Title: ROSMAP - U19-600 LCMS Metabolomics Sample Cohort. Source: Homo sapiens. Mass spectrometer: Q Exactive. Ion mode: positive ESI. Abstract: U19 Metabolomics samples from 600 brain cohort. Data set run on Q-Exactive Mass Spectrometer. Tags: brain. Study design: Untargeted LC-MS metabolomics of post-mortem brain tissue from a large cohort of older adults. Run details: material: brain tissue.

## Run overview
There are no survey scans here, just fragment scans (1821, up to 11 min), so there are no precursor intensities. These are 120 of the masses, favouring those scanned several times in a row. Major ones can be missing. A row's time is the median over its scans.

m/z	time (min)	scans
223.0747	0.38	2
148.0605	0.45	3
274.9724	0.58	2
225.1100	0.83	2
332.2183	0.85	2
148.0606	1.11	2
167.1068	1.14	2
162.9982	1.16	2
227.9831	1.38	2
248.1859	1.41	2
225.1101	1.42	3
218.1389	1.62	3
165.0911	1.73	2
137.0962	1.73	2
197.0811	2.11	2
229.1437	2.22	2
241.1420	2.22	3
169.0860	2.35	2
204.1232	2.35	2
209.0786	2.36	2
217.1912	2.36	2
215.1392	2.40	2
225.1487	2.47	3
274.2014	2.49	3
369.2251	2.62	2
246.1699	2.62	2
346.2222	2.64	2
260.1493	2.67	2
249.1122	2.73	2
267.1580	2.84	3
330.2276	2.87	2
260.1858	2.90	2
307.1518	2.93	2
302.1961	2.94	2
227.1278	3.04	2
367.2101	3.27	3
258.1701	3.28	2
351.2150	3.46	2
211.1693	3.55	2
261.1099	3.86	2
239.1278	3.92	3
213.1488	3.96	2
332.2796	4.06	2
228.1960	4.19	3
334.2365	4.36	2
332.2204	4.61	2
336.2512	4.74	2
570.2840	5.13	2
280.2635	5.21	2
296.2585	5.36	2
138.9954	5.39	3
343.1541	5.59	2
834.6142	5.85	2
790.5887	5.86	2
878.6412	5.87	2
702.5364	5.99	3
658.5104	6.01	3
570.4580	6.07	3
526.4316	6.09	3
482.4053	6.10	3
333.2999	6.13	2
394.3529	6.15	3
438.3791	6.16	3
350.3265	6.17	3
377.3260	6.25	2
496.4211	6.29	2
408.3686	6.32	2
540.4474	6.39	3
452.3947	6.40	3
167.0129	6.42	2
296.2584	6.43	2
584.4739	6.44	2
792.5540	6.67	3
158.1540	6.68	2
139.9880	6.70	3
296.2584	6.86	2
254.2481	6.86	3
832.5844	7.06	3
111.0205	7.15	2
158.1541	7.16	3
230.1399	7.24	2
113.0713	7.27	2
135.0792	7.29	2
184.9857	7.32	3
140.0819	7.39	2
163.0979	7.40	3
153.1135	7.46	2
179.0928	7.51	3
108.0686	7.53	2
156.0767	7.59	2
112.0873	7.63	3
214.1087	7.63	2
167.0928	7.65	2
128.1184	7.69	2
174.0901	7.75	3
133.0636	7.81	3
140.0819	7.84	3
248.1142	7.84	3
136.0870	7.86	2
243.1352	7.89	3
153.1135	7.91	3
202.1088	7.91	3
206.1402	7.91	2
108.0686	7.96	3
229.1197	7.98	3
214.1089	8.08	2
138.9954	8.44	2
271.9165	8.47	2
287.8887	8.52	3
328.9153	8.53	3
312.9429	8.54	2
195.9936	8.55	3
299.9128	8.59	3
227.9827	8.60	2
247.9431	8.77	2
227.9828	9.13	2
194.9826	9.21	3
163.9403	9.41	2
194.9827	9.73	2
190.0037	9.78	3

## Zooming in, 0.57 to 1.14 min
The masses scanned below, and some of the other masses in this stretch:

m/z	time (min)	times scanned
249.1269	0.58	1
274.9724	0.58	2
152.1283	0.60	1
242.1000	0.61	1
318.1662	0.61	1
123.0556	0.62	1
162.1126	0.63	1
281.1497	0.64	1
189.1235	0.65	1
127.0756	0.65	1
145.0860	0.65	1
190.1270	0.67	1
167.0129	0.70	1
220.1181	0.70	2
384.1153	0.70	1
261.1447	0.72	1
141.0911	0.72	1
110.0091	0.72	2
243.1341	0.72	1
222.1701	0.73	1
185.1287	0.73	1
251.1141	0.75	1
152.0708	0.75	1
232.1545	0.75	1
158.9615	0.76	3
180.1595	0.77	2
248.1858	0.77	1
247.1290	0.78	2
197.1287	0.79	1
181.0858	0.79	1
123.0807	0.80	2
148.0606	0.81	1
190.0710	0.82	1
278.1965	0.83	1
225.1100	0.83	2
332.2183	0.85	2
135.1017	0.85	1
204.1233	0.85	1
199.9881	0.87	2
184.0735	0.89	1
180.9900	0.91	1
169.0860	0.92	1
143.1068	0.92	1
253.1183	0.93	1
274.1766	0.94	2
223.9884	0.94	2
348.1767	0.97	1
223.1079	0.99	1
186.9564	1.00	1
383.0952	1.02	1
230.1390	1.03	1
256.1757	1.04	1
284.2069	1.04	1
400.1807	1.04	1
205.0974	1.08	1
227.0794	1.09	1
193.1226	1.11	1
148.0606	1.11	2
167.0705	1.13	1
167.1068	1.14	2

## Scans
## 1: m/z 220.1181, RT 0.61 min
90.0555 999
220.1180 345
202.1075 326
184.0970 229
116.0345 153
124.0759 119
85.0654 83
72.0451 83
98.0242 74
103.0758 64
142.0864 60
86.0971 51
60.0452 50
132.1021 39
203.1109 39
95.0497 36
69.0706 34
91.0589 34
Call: [M+H]+ of pantothenic acid (C9H17NO5); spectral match. CC(C)(CO)C(O)C(=O)NCCC(=O)O. Compound class: Organic oxygen compounds > Organooxygen compounds.
Fragment ions:
  m/z 220.1180 C9H18NO5+ (precursor)
  m/z 202.1075 C9H16NO4+ (loss of H2O)
  m/z 184.0970 C9H14NO3+ (loss of 2 H2O)
  m/z 142.0864 C7H12NO2+ (loss of C2H6O3)
  m/z 124.0759 C7H10NO+
  m/z 116.0345 C4H6NO3+
  m/z 103.0758 C5H11O2+
  m/z 98.0242 C4H4NO2+
  m/z 95.0497 C6H7O+
  m/z 90.0555 C3H8NO2+
  m/z 86.0971 C5H12N+
  m/z 85.0654 C5H9O+
  m/z 72.0451 C3H6NO+
  m/z 69.0706 C5H9+

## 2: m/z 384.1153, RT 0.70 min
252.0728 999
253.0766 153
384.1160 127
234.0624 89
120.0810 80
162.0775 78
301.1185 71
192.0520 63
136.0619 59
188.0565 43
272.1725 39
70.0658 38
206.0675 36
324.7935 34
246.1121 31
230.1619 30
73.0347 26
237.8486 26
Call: Tentative: S-N6-succinyladenosine (C14H17N5O8, [M+H]+), O=C(O)CC(Nc1ncnc2c1ncn2C1OC(CO)C(O)C1O)C(=O)O, or a close isomer. Class: Purine nucleosides.
Fragment ions:
  m/z 384.1160 C14H18N5O8+ (precursor)
  m/z 252.0728 C9H10N5O4+
  m/z 234.0624 C9H8N5O3+
  m/z 206.0675 C8H8N5O2+
  m/z 192.0520 C7H6N5O2+
  m/z 162.0775 C7H8N5+
  m/z 136.0619 C5H6N5+

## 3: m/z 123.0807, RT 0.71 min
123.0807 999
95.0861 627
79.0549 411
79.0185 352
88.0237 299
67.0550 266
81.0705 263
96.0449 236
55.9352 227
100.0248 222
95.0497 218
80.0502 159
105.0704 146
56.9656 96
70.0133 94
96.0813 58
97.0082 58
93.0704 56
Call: Ion C8H11O+, likely [M+H]+ of C8H10O; structure open. (p = 0.91).
Fragment ions:
  m/z 123.0807 C8H11O+ (precursor)
  m/z 105.0704 C8H9+ (loss of H2O)
  m/z 95.0861 C7H11+ (loss of CO)
  m/z 95.0497 C6H7O+ (loss of C2H4)
  m/z 93.0704 C7H9+ (loss of CH2O)
  m/z 81.0705 C6H9+ (loss of C2H2O)
  m/z 79.0549 C6H7+ (loss of C2H4O)
  m/z 79.0185 C5H3O+ (loss of C3H8)
  m/z 67.0550 C5H7+ (loss of C3H4O)

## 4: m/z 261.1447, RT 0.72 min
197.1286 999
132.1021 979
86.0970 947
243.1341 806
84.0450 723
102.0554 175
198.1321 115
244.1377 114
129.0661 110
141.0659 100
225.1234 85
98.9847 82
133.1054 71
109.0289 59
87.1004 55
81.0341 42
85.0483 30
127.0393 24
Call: [M+H]+ of C11H20N2O5; a weak lead is Glu-Leu, CC(C)CC(NC(=O)C(N)CCC(=O)O)C(=O)O or something close to it. (p = 0.52). Class: Carboxylic acids and derivatives.
Fragment ions:
  m/z 243.1341 C11H19N2O4+ (loss of H2O)
  m/z 225.1234 C11H17N2O3+ (loss of 2 H2O)
  m/z 197.1286 C10H17N2O2+ (loss of CH2O2 + H2O)
  m/z 141.0659 C6H9N2O2+
  m/z 132.1021 C6H14NO2+
  m/z 129.0661 C5H9N2O2+
  m/z 109.0289 C6H5O2+
  m/z 102.0554 C4H8NO2+
  m/z 86.0970 C5H12N+
  m/z 84.0450 C4H6NO+
  m/z 81.0341 C5H5O+
Chance of each structure for C11H20N2O5 [M+H]+:
  Glu-Leu, CC(C)CC(NC(=O)C(N)CCC(=O)O)C(=O)O (41%)
  other (59%)

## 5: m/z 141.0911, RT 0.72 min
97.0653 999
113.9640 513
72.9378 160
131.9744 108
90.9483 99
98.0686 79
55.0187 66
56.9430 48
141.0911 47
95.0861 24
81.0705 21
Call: Ion formula C8H13O2+; adduct and structure open. (p = 1.00).
Fragment ions:
  m/z 141.0911 C8H13O2+ (precursor)
  m/z 97.0653 C6H9O+ (loss of C2H4O)
  m/z 55.0187 C3H3O+ (loss of C5H10O)
Chance of each structure for C8H12O2 [M+H]+:
  ethenyl hex-2-enoate, C=COC(=O)C=CCCC (23%)
  6-ethenoxyhex-1-en-3-one, C=COCCCC(=O)C=C (7%)
  CCCC=CC(=O)CC=O (in silico) (5%)
  5-oxooct-6-enal, CC=CC(=O)CCCC=O (4%)
  ethenyl 4-methylpent-2-enoate, C=COC(=O)C=CC(C)C (4%)
  other (57%)

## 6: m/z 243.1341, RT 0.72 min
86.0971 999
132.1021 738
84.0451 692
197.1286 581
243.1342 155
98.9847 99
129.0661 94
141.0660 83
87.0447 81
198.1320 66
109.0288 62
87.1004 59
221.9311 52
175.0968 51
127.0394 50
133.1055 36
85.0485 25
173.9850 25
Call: Elutes with scan 4, and the two masses fit one molecule, C11H20N2O5, as [M+H]+ there and [M+H-H2O]+ here. That would make the ion C11H19N2O4+.
Fragment ions:
  m/z 243.1342 C11H19N2O4+ (precursor)
  m/z 197.1286 C10H17N2O2+ (loss of CH2O2)
  m/z 132.1021 C6H14NO2+
  m/z 129.0661 C5H9N2O2+
  m/z 86.0971 C5H12N+
  m/z 84.0451 C4H6NO+

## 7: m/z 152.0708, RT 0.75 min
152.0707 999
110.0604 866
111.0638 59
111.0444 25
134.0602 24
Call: Ion formula C8H10NO2+; adduct and structure open. (p = 1.00).
Fragment ions:
  m/z 152.0707 C8H10NO2+ (precursor)
  m/z 110.0604 C6H8NO+ (loss of C2H2O)

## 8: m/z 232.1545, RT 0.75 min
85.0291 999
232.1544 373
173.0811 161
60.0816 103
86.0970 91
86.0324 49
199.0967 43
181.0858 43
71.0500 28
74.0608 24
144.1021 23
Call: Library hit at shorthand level: CAR 4:0 | C11H21NO4 | [M+H]+. (acylcarnitine).
Fragment ions:
  m/z 232.1544 C11H22NO4+ (precursor)
  m/z 173.0811 C8H13O4+ (loss of C3H9N)
  m/z 144.1021 C7H14NO2+ (loss of C4H8O2)
  m/z 85.0291 C4H5O2+
  m/z 71.0500 C4H7O+
  m/z 60.0816 C3H10N+

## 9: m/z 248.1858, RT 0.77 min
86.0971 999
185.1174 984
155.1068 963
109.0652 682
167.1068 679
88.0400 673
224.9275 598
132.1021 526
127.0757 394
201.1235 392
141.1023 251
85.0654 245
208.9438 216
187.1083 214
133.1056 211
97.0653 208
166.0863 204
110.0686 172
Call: Ion formula C12H26NO4+; adduct and structure open. (p = 0.94).
Fragment ions:
  m/z 185.1174 C10H17O3+
  m/z 167.1068 C10H15O2+
  m/z 155.1068 C9H15O2+
  m/z 127.0757 C7H11O2+
  m/z 109.0652 C7H9O+
  m/z 97.0653 C6H9O+
  m/z 85.0654 C5H9O+

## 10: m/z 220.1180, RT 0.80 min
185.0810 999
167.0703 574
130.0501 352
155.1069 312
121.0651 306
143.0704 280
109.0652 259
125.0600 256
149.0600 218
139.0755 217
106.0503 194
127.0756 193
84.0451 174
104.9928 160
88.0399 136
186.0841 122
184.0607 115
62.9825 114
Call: Ion formula C9H18NO5+; adduct and structure open. (p = 1.00).
Fragment ions:
  m/z 185.0810 C9H13O4+ (loss of H2O + NH3)
  m/z 167.0703 C9H11O3+ (loss of 2 H2O + NH3)
  m/z 149.0600 C9H9O2+
  m/z 143.0704 C7H11O3+ (loss of C2H7NO2)
  m/z 139.0755 C8H11O2+
  m/z 127.0756 C7H11O2+ (loss of C2H7NO3)
  m/z 125.0600 C7H9O2+
  m/z 121.0651 C8H9O+
  m/z 109.0652 C7H9O+

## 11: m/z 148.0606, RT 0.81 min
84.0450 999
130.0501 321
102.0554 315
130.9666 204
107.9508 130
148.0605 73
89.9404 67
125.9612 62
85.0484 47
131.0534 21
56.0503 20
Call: Neutral formula C5H9NO4 ([M+H]+); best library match glutamic acid, SMILES NC(CCC(=O)O)C(=O)O. Compound class: Organic acids and derivatives / Carboxylic acids and derivatives.
Fragment ions:
  m/z 148.0605 C5H10NO4+ (precursor)
  m/z 130.0501 C5H8NO3+ (loss of H2O)
  m/z 102.0554 C4H8NO2+ (loss of CH2O2)
  m/z 84.0450 C4H6NO+ (loss of CH2O2 + H2O)
  m/z 56.0503 C3H6N+ (loss of C2H4O4)

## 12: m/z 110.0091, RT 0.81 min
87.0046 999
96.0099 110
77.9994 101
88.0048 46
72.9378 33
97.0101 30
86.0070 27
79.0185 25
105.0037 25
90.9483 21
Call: Probably not a sample metabolite as such: magnesium adduct ion, MgC3H4NO2+. (p = 0.94)

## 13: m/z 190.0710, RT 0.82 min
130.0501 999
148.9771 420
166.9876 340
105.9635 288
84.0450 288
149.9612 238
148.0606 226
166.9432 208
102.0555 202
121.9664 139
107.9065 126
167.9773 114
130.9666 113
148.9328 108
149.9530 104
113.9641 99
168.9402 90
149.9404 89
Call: Ion formula C7H12NO5+; adduct and structure open. A better scan would help confirm this. Much of the strong signal is not assigned to this ion.

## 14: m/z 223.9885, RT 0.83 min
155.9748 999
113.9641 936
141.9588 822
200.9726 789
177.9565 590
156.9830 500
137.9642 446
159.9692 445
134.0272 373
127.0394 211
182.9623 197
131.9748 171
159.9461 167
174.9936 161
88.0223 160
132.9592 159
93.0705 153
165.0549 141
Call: Likely inorganic or metal-containing ion. (p = 0.80)

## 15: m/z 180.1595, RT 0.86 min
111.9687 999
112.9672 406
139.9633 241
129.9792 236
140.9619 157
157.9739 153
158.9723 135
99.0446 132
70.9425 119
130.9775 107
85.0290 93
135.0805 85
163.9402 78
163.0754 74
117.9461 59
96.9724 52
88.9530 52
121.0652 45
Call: Likely inorganic or metal-containing ion. A better scan would help confirm this. (p = 0.78)

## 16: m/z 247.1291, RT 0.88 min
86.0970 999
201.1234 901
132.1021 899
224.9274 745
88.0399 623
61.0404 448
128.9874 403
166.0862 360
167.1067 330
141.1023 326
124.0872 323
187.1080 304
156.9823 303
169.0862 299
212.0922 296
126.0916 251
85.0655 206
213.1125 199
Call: Ion C10H19N2O5+, likely [M+H]+ of C10H18N2O5; structure open. (p = 0.82). Class: Carboxylic acids and derivatives.
Fragment ions:
  m/z 212.0922 C10H14NO4+ (loss of H2O + NH3)
  m/z 201.1234 C9H17N2O3+ (loss of CH2O2)
  m/z 187.1080 C8H15N2O3+ (loss of C2H4O2)
  m/z 169.0862 C9H13O3+ (loss of CH6N2O2)
  m/z 166.0862 C9H12NO2+
  m/z 141.1023 C7H13N2O+
  m/z 132.1021 C6H14NO2+
  m/z 126.0916 C7H12NO+
  m/z 88.0399 C3H6NO2+
  m/z 86.0970 C5H12N+
  m/z 85.0655 C5H9O+
Chance of each structure for C10H18N2O5 [M+H]+:
  Asp-Ile, CCC(C)C(NC(=O)C(N)CC(=O)O)C(=O)O (15%)
  aspartylleucine, CC(C)CC(NC(=O)C(N)CC(=O)O)C(=O)O (7%)
  other (78%)

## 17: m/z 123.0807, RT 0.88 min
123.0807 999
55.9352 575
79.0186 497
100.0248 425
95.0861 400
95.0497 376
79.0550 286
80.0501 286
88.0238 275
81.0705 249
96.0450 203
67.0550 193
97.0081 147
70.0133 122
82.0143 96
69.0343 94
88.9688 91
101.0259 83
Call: Ion C8H11O+, likely [M+H]+ of C8H10O; structure open.

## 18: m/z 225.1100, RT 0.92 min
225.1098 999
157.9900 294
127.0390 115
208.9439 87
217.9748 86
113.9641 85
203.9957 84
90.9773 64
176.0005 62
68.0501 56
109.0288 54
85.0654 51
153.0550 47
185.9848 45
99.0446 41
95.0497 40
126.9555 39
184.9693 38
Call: Ion formula C10H18NaO4+; adduct and structure open. Another ion of the same compound would help confirm this.

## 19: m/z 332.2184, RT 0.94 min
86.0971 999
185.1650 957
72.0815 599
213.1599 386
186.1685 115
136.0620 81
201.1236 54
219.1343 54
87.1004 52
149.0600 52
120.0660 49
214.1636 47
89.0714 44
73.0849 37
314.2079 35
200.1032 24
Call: Ion C15H30N3O5+, likely [M+H]+ of C15H29N3O5; structure open. (p = 0.98).
Fragment ions:
  m/z 219.1343 C9H19N2O4+
  m/z 213.1599 C11H21N2O2+
  m/z 201.1236 C9H17N2O3+
  m/z 185.1650 C10H21N2O+
  m/z 149.0600 C9H9O2+
  m/z 120.0660 C4H10NO3+
  m/z 89.0714 C3H9N2O+
  m/z 86.0971 C5H12N+
  m/z 72.0815 C4H10N+
Chance of each structure for C15H29N3O5 [M+H]+:
  Leu-Val-Thr, CC(C)CC(N)C(=O)NC(C(=O)NC(C(=O)O)C(C)O)C(C)C (9%)
  Ile-Val-Thr, CCC(C)C(N)C(=O)NC(C(=O)NC(C(=O)O)C(C)O)C(C)C (3%)
  other (88%)

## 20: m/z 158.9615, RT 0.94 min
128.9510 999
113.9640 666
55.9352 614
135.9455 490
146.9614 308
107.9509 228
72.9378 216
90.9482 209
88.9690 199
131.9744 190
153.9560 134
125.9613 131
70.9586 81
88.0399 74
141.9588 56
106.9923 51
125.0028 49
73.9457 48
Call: Likely salt cluster ion. (p = 0.80)

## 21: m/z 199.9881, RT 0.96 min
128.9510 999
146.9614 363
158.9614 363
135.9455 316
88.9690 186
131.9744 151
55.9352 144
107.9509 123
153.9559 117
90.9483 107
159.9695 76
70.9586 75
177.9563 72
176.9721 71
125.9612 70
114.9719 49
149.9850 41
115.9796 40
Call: Likely inorganic or metal-containing ion. (p = 0.80)

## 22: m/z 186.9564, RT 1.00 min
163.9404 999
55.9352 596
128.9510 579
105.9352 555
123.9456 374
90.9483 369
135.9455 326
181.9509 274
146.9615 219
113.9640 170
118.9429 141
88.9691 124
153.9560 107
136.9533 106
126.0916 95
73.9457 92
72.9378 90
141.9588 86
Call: Likely inorganic or metal-containing ion. (p = 0.80)

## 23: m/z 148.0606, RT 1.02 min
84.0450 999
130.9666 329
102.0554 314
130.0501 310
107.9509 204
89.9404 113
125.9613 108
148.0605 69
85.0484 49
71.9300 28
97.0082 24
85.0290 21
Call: [M+H]+ of C5H9NO4, probably glutamic acid, NC(CCC(=O)O)C(=O)O. (p = 0.88). Class: Carboxylic acids and derivatives. A better scan would help confirm this.
Fragment ions:
  m/z 148.0605 C5H10NO4+ (precursor)
  m/z 130.0501 C5H8NO3+ (loss of H2O)
  m/z 102.0554 C4H8NO2+ (loss of CH2O2)
  m/z 84.0450 C4H6NO+ (loss of CH2O2 + H2O)
Chance of each structure for C5H9NO4 [M+H]+:
  glutamic acid, NC(CCC(=O)O)C(=O)O (88%)
  other (12%)

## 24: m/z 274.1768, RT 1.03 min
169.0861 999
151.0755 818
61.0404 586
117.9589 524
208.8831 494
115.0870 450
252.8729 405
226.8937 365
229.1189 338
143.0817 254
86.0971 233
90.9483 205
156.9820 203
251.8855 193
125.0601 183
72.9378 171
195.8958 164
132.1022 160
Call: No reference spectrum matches. No confident formula. Precursor loses C2H7N to 229.1189. Fragments with one fitting formula: 143.0817 C6H11N2O2+, 132.1022 C6H14NO2+, 125.0601 C7H9O2+, 115.0870 C5H11N2O+, 86.0971 C5H12N+. Possible markers: 86.0971 (leucine or isoleucine immonium).

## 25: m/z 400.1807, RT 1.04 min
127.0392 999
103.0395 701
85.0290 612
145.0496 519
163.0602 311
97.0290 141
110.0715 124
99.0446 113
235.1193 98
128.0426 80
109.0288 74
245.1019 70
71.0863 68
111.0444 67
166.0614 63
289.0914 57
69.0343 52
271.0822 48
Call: Ion C15H30NO11+, likely [M+NH4]+ of C15H26O11; structure open. (p = 0.94).
Fragment ions:
  m/z 271.0822 C12H15O7+
  m/z 163.0602 C6H11O5+
  m/z 145.0496 C6H9O4+
  m/z 127.0392 C6H7O3+
  m/z 111.0444 C6H7O2+
  m/z 109.0288 C6H5O2+
  m/z 103.0395 C4H7O3+
  m/z 99.0446 C5H7O2+
  m/z 97.0290 C5H5O2+
  m/z 85.0290 C4H5O2+
  m/z 71.0863 C5H11+
  m/z 69.0343 C4H5O+
Chance of each structure for C15H26O11 [M+NH4]+:
  C=CCOC1OC(CO)C(OC2OC(CO)C(O)C(O)C2O)C(O)C1O (6%)
  CC(CO)OC1OC(COC(=O)CC(C)(O)CC(=O)O)C(O)C(O)C1O (in silico) (5%)
  C=CCOC1OC(COC2OC(CO)C(O)C(O)C2O)C(O)C(O)C1O (5%)
  other (84%)

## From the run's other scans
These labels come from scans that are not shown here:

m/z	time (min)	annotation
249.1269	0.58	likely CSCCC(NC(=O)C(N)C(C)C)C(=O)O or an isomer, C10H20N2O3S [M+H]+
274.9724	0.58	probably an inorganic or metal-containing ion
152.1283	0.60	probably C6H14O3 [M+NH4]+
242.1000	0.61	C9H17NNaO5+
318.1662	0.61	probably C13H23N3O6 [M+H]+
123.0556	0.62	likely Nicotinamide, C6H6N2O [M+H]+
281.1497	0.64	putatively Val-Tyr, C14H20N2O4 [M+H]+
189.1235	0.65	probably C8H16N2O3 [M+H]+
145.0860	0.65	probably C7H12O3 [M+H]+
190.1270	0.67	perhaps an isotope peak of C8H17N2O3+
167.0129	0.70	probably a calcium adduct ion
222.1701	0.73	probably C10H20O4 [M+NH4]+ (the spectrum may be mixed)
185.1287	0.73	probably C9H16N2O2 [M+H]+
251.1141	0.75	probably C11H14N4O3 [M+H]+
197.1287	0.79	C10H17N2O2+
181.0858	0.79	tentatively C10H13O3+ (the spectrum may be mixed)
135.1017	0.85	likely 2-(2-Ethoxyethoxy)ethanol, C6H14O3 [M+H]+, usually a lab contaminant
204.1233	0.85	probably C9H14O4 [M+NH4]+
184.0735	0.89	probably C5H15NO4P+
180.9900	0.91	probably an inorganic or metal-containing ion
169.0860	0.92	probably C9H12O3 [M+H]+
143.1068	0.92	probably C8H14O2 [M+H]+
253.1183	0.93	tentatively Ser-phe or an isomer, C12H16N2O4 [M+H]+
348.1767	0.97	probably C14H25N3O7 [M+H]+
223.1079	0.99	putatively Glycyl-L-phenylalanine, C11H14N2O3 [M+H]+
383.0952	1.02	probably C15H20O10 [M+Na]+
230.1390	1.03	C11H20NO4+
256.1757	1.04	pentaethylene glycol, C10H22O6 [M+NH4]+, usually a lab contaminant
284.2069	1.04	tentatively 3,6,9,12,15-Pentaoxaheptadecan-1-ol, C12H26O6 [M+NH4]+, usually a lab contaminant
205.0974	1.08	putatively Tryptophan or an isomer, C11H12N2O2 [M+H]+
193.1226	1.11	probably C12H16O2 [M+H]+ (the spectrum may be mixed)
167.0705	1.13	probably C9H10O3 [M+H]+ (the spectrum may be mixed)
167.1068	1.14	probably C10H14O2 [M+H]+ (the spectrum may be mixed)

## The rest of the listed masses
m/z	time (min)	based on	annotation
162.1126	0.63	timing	probably [M+NH4]+ of the molecule that gives 145.0860 (C7H12O3)
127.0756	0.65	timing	probably [M+H-H2O]+ of the molecule that gives 145.0860 (C7H12O3)
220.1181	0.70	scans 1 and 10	putatively pantothenic acid, C9H17NO5 [M+H]+
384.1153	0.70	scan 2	tentatively S-N6-succinyladenosine or an isomer, C14H17N5O8 [M+H]+
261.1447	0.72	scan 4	tentatively Glu-Leu or an isomer, C11H20N2O5 [M+H]+
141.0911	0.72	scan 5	C8H13O2+
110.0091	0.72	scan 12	probably a magnesium adduct ion
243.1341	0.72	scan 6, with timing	probably [M+H-H2O]+ of the molecule that gives 261.1447 (tentatively Glu-Leu or an isomer)
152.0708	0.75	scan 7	C8H10NO2+
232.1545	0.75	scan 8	putatively CAR 4:0, C11H21NO4 [M+H]+
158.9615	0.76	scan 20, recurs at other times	probably a salt cluster ion (perhaps background, or a peak's tail)
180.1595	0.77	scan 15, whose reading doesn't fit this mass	not assigned
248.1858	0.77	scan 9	C12H26NO4+
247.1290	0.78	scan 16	probably C10H18N2O5 [M+H]+
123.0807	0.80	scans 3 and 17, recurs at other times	probably C8H10O [M+H]+ (perhaps background, or a peak's tail)
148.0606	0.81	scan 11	putatively glutamic acid, C5H9NO4 [M+H]+
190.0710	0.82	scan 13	probably C7H12NO5+ (the spectrum may be mixed)
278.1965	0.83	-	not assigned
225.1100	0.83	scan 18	probably C10H18NaO4+
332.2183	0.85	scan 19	probably C15H29N3O5 [M+H]+
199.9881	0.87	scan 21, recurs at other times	probably an inorganic or metal-containing ion (perhaps background, or a peak's tail)
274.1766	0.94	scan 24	not assigned
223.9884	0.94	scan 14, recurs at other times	probably an inorganic or metal-containing ion (perhaps background, or a peak's tail)
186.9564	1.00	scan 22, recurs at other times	probably an inorganic or metal-containing ion (perhaps background, or a peak's tail)
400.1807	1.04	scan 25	probably C15H26O11 [M+NH4]+
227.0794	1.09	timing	probably [M+Na]+ of the molecule that gives 205.0974 (putatively Tryptophan or an isomer)
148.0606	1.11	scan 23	likely glutamic acid, C5H9NO4 [M+H]+

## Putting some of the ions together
- At 0.65 min, 3 masses probably come from one molecule, C7H12O3: 145.0860 [M+H]+, 162.1126 [M+NH4]+ and 127.0756 [M+H-H2O]+.
- At 0.72 min, 2 masses probably come from one molecule, tentatively Glu-Leu or an isomer (C11H20N2O5): 261.1447 [M+H]+ and 243.1341 [M+H-H2O]+.
- At 1.08 min, 2 masses probably come from one molecule, putatively Tryptophan or an isomer (C11H12N2O2): 205.0974 [M+H]+ and 227.0794 [M+Na]+.